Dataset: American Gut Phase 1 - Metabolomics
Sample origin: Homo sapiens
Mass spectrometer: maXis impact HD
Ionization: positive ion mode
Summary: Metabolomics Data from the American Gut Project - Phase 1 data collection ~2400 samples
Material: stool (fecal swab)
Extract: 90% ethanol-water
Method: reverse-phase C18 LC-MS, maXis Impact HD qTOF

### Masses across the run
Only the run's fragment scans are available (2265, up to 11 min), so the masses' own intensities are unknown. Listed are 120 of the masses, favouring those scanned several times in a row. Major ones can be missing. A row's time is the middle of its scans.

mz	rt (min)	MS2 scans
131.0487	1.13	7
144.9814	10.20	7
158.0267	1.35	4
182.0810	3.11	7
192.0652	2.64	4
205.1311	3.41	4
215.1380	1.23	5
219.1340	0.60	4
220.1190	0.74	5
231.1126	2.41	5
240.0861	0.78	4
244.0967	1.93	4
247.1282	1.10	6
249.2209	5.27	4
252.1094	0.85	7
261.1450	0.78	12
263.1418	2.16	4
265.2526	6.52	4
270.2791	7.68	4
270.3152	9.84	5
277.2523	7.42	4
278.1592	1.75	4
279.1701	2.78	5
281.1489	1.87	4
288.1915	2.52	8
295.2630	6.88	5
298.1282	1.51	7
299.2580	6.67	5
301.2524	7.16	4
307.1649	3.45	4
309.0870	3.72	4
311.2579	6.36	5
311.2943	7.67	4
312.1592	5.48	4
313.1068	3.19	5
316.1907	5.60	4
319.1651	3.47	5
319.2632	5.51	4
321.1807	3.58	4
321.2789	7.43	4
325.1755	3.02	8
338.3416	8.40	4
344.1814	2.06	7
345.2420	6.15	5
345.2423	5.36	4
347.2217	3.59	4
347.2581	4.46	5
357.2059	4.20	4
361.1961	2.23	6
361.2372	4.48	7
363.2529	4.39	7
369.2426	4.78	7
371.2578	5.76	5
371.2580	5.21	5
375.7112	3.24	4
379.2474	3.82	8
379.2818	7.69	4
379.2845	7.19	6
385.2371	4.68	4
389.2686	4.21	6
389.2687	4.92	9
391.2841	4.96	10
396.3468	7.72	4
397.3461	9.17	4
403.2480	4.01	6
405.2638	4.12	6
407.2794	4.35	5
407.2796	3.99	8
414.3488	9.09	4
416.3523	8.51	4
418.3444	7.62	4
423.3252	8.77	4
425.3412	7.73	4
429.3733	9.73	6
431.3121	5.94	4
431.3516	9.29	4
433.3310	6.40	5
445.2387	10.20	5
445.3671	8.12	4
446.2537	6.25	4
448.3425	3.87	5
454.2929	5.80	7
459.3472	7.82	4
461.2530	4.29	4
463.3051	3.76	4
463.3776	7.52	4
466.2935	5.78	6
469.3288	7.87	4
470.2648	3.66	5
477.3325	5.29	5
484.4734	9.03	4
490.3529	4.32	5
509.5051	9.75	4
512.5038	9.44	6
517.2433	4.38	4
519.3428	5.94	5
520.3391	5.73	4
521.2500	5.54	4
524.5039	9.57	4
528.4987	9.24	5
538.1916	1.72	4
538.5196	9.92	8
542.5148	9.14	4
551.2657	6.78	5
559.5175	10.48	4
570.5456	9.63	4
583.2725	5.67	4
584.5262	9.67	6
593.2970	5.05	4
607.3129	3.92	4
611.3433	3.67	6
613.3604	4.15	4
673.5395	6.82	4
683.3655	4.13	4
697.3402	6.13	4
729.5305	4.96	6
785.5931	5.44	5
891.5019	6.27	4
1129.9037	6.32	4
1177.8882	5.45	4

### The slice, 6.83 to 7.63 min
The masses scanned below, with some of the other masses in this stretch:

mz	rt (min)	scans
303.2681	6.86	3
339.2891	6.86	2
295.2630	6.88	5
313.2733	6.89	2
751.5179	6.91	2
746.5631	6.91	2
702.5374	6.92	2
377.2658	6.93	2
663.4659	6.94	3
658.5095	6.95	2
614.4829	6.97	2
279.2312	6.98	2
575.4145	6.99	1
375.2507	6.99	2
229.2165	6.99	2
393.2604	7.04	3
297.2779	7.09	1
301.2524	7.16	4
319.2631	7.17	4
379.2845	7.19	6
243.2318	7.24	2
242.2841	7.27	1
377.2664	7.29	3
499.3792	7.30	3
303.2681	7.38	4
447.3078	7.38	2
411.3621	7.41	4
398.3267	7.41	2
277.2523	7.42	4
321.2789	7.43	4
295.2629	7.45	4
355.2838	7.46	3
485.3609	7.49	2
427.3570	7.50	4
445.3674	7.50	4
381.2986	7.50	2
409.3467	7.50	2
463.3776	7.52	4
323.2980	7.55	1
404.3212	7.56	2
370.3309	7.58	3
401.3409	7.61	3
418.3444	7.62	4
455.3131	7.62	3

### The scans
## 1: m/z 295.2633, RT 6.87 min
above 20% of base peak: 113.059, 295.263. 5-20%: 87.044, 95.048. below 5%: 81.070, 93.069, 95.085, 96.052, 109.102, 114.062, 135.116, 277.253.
C19H35O2+; most likely C19H34O2 as [M+H]+. No structure assigned.
Fragment ions: 295.263 C19H35O2+ (precursor) | 113.059 C6H9O2+ | 95.048 C6H7O+ | 87.044 C4H7O2+
Chance of each structure for C19H34O2 [M+H]+: tridecyl (2E,4E)-hexa-2,4-dienoate, CC=CC=CC(=O)OCCCCCCCCCCCCC 17% | other 83%

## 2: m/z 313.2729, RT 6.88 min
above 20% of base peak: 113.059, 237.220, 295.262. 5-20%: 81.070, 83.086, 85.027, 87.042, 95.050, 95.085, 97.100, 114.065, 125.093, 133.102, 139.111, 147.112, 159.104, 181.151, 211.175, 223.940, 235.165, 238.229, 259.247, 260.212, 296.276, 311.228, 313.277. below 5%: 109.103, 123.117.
C19H37O3+; most likely C19H36O3 as [M+H]+. No structure assigned.
Fragment ions: 313.277 C19H37O3+ (precursor) | 295.262 C19H35O2+ (H2O lost) | 139.111 C9H15O+ | 133.102 C10H13+ | 123.117 C9H15+ | 113.059 C6H9O2+ | 95.085 C7H11+ | 83.086 C6H11+ | 81.070 C6H9+
Chance of each structure for C19H36O3 [M+H]+: 10-oxo-nonadecanoic acid, CCCCCCCCCC(=O)CCCCCCCCC(=O)O 14% | 18-Oxononadecanoic acid, CC(=O)CCCCCCCCCCCCCCCCC(=O)O 10% | 4-hydroxy-5-tetradecyloxan-2-one, CCCCCCCCCCCCCCC1COC(=O)CC1O 4% | other 72%

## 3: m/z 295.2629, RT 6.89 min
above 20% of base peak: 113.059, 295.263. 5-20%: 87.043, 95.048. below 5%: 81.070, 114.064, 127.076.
Elutes with scan 2, and the two masses fit one molecule, C19H36O3, as [M+H]+ there and [M+H-H2O]+ here. So this ion is probably C19H35O2+.
Fragment ions: 295.263 C19H35O2+ (precursor) | 113.059 C6H9O2+ | 95.048 C6H7O+ | 87.043 C4H7O2+

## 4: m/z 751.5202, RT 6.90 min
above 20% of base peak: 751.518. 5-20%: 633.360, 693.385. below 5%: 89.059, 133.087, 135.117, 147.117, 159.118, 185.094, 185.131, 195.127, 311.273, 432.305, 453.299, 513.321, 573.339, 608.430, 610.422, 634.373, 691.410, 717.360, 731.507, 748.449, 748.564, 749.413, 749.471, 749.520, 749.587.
Best ion formula, uncertain: C37H76NaO13+. Another ion of the same compound would help confirm this.

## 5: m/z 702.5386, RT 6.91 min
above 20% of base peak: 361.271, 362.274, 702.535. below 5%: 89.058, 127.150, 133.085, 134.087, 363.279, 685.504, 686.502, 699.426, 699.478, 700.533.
Best ion formula, uncertain: C35H76NO12+. This scan alone may not settle the call.

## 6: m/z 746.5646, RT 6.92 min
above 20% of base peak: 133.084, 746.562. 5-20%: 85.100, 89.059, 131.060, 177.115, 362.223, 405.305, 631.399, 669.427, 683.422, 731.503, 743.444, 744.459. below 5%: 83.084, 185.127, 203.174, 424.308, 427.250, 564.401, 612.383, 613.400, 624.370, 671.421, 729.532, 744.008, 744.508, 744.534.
Ion formula C37H80NO13+; adduct and structure open. This scan alone may not settle the call.

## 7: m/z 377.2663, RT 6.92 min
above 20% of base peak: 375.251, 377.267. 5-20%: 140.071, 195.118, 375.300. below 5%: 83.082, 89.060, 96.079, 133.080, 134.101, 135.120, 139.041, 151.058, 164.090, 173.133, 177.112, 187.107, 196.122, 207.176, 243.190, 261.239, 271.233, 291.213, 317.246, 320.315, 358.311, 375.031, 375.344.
Ion formula C21H38NaO4+; adduct and structure open. Another ion of the same compound would help confirm this.

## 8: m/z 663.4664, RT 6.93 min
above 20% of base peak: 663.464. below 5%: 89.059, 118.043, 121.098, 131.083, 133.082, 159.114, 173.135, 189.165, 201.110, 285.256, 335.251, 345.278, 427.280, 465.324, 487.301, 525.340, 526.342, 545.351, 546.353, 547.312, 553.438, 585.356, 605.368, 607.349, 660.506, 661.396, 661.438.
Best ion formula, uncertain: C33H68NaO11+. Another ion of the same compound would help confirm this.

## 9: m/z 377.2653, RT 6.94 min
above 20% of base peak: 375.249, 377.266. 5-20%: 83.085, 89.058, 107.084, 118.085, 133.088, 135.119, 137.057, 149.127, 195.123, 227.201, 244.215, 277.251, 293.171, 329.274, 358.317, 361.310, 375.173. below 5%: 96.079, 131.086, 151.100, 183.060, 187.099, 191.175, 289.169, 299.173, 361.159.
Best ion formula, uncertain: C21H38NaO4+.

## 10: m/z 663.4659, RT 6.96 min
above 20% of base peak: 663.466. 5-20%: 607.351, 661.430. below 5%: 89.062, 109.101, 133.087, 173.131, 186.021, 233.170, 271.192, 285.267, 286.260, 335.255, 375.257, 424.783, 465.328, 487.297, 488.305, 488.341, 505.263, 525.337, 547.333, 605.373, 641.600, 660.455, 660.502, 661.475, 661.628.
Best ion formula, uncertain: C33H68NaO11+. Another ion of the same compound would help confirm this.

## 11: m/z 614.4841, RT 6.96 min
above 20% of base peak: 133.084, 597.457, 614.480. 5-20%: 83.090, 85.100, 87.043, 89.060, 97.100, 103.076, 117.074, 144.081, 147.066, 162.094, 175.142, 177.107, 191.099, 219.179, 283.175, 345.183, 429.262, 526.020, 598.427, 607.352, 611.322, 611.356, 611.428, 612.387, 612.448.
Best ion formula, uncertain: C31H68NO10+.

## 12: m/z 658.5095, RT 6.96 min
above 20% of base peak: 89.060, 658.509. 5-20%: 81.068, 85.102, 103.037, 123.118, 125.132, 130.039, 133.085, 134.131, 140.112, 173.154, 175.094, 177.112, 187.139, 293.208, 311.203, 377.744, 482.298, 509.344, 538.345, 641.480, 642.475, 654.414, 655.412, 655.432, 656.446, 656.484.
Best ion formula, uncertain: C33H72NO11+.

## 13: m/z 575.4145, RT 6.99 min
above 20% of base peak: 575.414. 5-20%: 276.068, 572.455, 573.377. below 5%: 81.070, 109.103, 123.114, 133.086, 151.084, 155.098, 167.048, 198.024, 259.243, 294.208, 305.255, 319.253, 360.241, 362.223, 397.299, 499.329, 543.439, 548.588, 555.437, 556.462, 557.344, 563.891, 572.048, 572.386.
Best ion formula, uncertain: C29H60NaO9+. Another ion of the same compound would help confirm this.

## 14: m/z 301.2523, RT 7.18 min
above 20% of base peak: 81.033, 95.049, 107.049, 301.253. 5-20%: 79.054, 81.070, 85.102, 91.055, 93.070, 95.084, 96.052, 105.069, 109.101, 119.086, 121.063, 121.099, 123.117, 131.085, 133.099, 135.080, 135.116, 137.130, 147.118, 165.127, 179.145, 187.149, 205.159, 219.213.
Ion formula C21H33O+; adduct and structure open.
Fragment ions: 301.253 C21H33O+ (precursor) | 205.159 C14H21O+ (C7H12 lost) | 187.149 C14H19+ | 165.127 C11H17O+ | 135.116 C10H15+ | 135.080 C9H11O+ | 131.085 C10H11+ | 123.117 C9H15+ | 119.086 C9H11+ | 109.101 C8H13+ | 107.049 C7H7O+ | 95.049 C6H7O+ | 93.070 C7H9+ | 91.055 C7H7+ | 81.070 C6H9+ | 81.033 C5H5O+ | 79.054 C6H7+
Chance of each structure: 2-[(1E,8Z,11Z)-heptadeca-1,8,11-trienyl]furan, CCCCCC=CCC=CCCCCCC=Cc1ccco1 as [M+H]+ 44% | 1,4-Epoxy-16-hydroxyheneicos-1,3,12,14-tetraene, CCCCCC(O)C=CC=CCCCCCCCc1ccco1 as [M+H-H2O]+ 9% | other 47%

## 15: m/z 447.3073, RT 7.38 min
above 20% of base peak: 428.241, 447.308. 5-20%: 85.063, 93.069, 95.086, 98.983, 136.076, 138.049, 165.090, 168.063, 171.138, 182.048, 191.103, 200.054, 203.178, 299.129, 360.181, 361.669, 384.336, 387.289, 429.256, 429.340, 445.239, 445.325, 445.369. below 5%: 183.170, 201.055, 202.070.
Small ions: 171.138 C10H19O2+. Formula: undetermined. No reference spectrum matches.

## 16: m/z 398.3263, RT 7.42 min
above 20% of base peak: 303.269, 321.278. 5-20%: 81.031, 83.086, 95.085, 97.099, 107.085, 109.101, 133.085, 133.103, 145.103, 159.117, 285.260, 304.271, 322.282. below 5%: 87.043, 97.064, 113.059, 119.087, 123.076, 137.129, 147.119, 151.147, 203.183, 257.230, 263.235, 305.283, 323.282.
C23H44NO4+; most likely C23H40O4 as [M+NH4]+. No structure assigned.
Fragment ions: 321.278 C21H37O2+ (C2H7NO2 lost) | 303.269 C21H35O+ | 159.117 C12H15+ | 109.101 C8H13+ | 107.085 C8H11+ | 95.085 C7H11+ | 83.086 C6H11+

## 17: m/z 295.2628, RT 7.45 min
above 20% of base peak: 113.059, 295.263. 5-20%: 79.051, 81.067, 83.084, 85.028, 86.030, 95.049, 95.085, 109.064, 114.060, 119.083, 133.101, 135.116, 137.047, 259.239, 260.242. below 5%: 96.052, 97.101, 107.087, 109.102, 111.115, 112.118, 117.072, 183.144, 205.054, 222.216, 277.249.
Ion formula C19H35O2+; adduct and structure open.
Fragment ions: 295.263 C19H35O2+ (precursor) | 135.116 C10H15+ | 133.101 C10H13+ | 113.059 C6H9O2+ | 109.102 C8H13+ | 109.064 C7H9O+ | 97.101 C7H13+ | 95.085 C7H11+ | 95.049 C6H7O+ | 85.028 C4H5O2+
Chance of each structure for C19H34O2 [M+H]+: 2-methylpropyl (2E,4E)-3,7,11-trimethyldodeca-2,4-dienoate, CC(C=CCC(C)CCCC(C)C)=CC(=O)OCC(C)C 15% | butan-2-yl (2E,4E)-3,7,11-trimethyldodeca-2,4-dienoate, CCC(C)OC(=O)C=C(C)C=CCC(C)CCCC(C)C 11% | propan-2-yl 3,8,11-trimethyltrideca-2,4-dienoate, CCC(C)CCC(C)CCC=CC(C)=CC(=O)OC(C)C 4% | other 70%

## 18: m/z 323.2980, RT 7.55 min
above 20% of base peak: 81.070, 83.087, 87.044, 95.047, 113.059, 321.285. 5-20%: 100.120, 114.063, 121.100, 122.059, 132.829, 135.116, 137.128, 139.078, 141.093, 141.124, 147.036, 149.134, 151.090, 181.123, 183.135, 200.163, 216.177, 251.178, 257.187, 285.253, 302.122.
Small ions: 87.044 C4H7O2+, 81.070 C6H9+. Formula: undetermined. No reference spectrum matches.

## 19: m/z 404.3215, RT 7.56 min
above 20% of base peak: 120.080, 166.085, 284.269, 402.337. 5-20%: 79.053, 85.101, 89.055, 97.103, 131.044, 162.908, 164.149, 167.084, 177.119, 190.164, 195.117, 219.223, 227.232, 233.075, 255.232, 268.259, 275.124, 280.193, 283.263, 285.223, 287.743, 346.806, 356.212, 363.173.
Small ions: 120.080 C8H10N+, 85.101 C6H13+. Commonly read as 120.080 (phenylalanine immonium), though other structures fit. Formula: undetermined. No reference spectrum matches.

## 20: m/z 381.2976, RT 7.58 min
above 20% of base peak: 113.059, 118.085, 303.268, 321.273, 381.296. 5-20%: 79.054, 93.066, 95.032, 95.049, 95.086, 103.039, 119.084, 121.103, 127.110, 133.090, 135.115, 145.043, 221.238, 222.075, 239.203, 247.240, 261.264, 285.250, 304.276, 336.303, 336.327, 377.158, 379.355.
Ion formula C21H42NaO4+; adduct and structure open. Another ion of the same compound would help confirm this.
Fragment ions: 381.296 C21H42NaO4+ (precursor) | 304.276 C21H36O+• | 303.268 C21H35O+ | 113.059 C6H9O2+ | 103.039 C4H7O3+ | 95.086 C7H11+ | 95.049 C6H7O+ | 79.054 C6H7+

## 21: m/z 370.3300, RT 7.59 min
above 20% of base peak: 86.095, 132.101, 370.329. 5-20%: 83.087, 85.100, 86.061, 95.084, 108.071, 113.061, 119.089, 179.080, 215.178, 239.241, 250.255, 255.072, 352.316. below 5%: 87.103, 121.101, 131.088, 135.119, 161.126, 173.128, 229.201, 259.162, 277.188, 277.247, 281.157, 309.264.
Ion formula C22H44NO3+; adduct and structure open.
Fragment ions: 370.329 C22H44NO3+ (precursor) | 132.101 C6H14NO2+ | 121.101 C9H13+ | 86.095 C5H12N+ | 85.100 C6H13+

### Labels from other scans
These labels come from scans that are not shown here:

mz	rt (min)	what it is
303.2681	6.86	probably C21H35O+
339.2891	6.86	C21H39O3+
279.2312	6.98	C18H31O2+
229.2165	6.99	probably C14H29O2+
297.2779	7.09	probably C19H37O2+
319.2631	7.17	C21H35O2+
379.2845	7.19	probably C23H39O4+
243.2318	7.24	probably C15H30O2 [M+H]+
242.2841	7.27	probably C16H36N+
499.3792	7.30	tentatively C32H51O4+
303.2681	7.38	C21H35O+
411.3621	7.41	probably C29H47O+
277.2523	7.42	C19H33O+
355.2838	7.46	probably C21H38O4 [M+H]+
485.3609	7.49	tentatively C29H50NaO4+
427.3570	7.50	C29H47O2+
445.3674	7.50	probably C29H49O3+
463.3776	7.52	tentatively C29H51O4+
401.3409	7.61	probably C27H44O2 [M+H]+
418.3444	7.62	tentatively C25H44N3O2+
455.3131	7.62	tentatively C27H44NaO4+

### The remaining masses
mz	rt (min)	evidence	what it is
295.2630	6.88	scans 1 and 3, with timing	probably [M+H-H2O]+ of the molecule that gives 313.2733 (C19H36O3)
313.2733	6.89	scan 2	probably C19H36O3 [M+H]+
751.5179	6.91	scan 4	tentatively C37H76NaO13+
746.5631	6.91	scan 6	probably C37H80NO13+
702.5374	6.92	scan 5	tentatively C35H76NO12+
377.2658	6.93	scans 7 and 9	probably C21H38NaO4+
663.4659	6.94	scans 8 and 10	tentatively C33H68NaO11+
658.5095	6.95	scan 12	tentatively C33H72NO11+
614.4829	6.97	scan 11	tentatively C31H68NO10+
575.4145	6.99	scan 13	tentatively C29H60NaO9+
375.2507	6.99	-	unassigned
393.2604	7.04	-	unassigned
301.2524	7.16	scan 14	C21H33O+
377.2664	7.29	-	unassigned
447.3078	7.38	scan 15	unassigned
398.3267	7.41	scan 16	probably C23H40O4 [M+NH4]+
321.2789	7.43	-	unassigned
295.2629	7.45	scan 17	C19H35O2+
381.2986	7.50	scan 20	probably C21H42NaO4+
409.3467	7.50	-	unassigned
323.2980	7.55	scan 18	unassigned
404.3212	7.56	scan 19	unassigned
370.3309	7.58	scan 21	C22H44NO3+

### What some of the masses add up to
- At 6.89 min, 2 masses probably come from one molecule, C19H36O3: 313.2733 [M+H]+ and 295.2630 [M+H-H2O]+.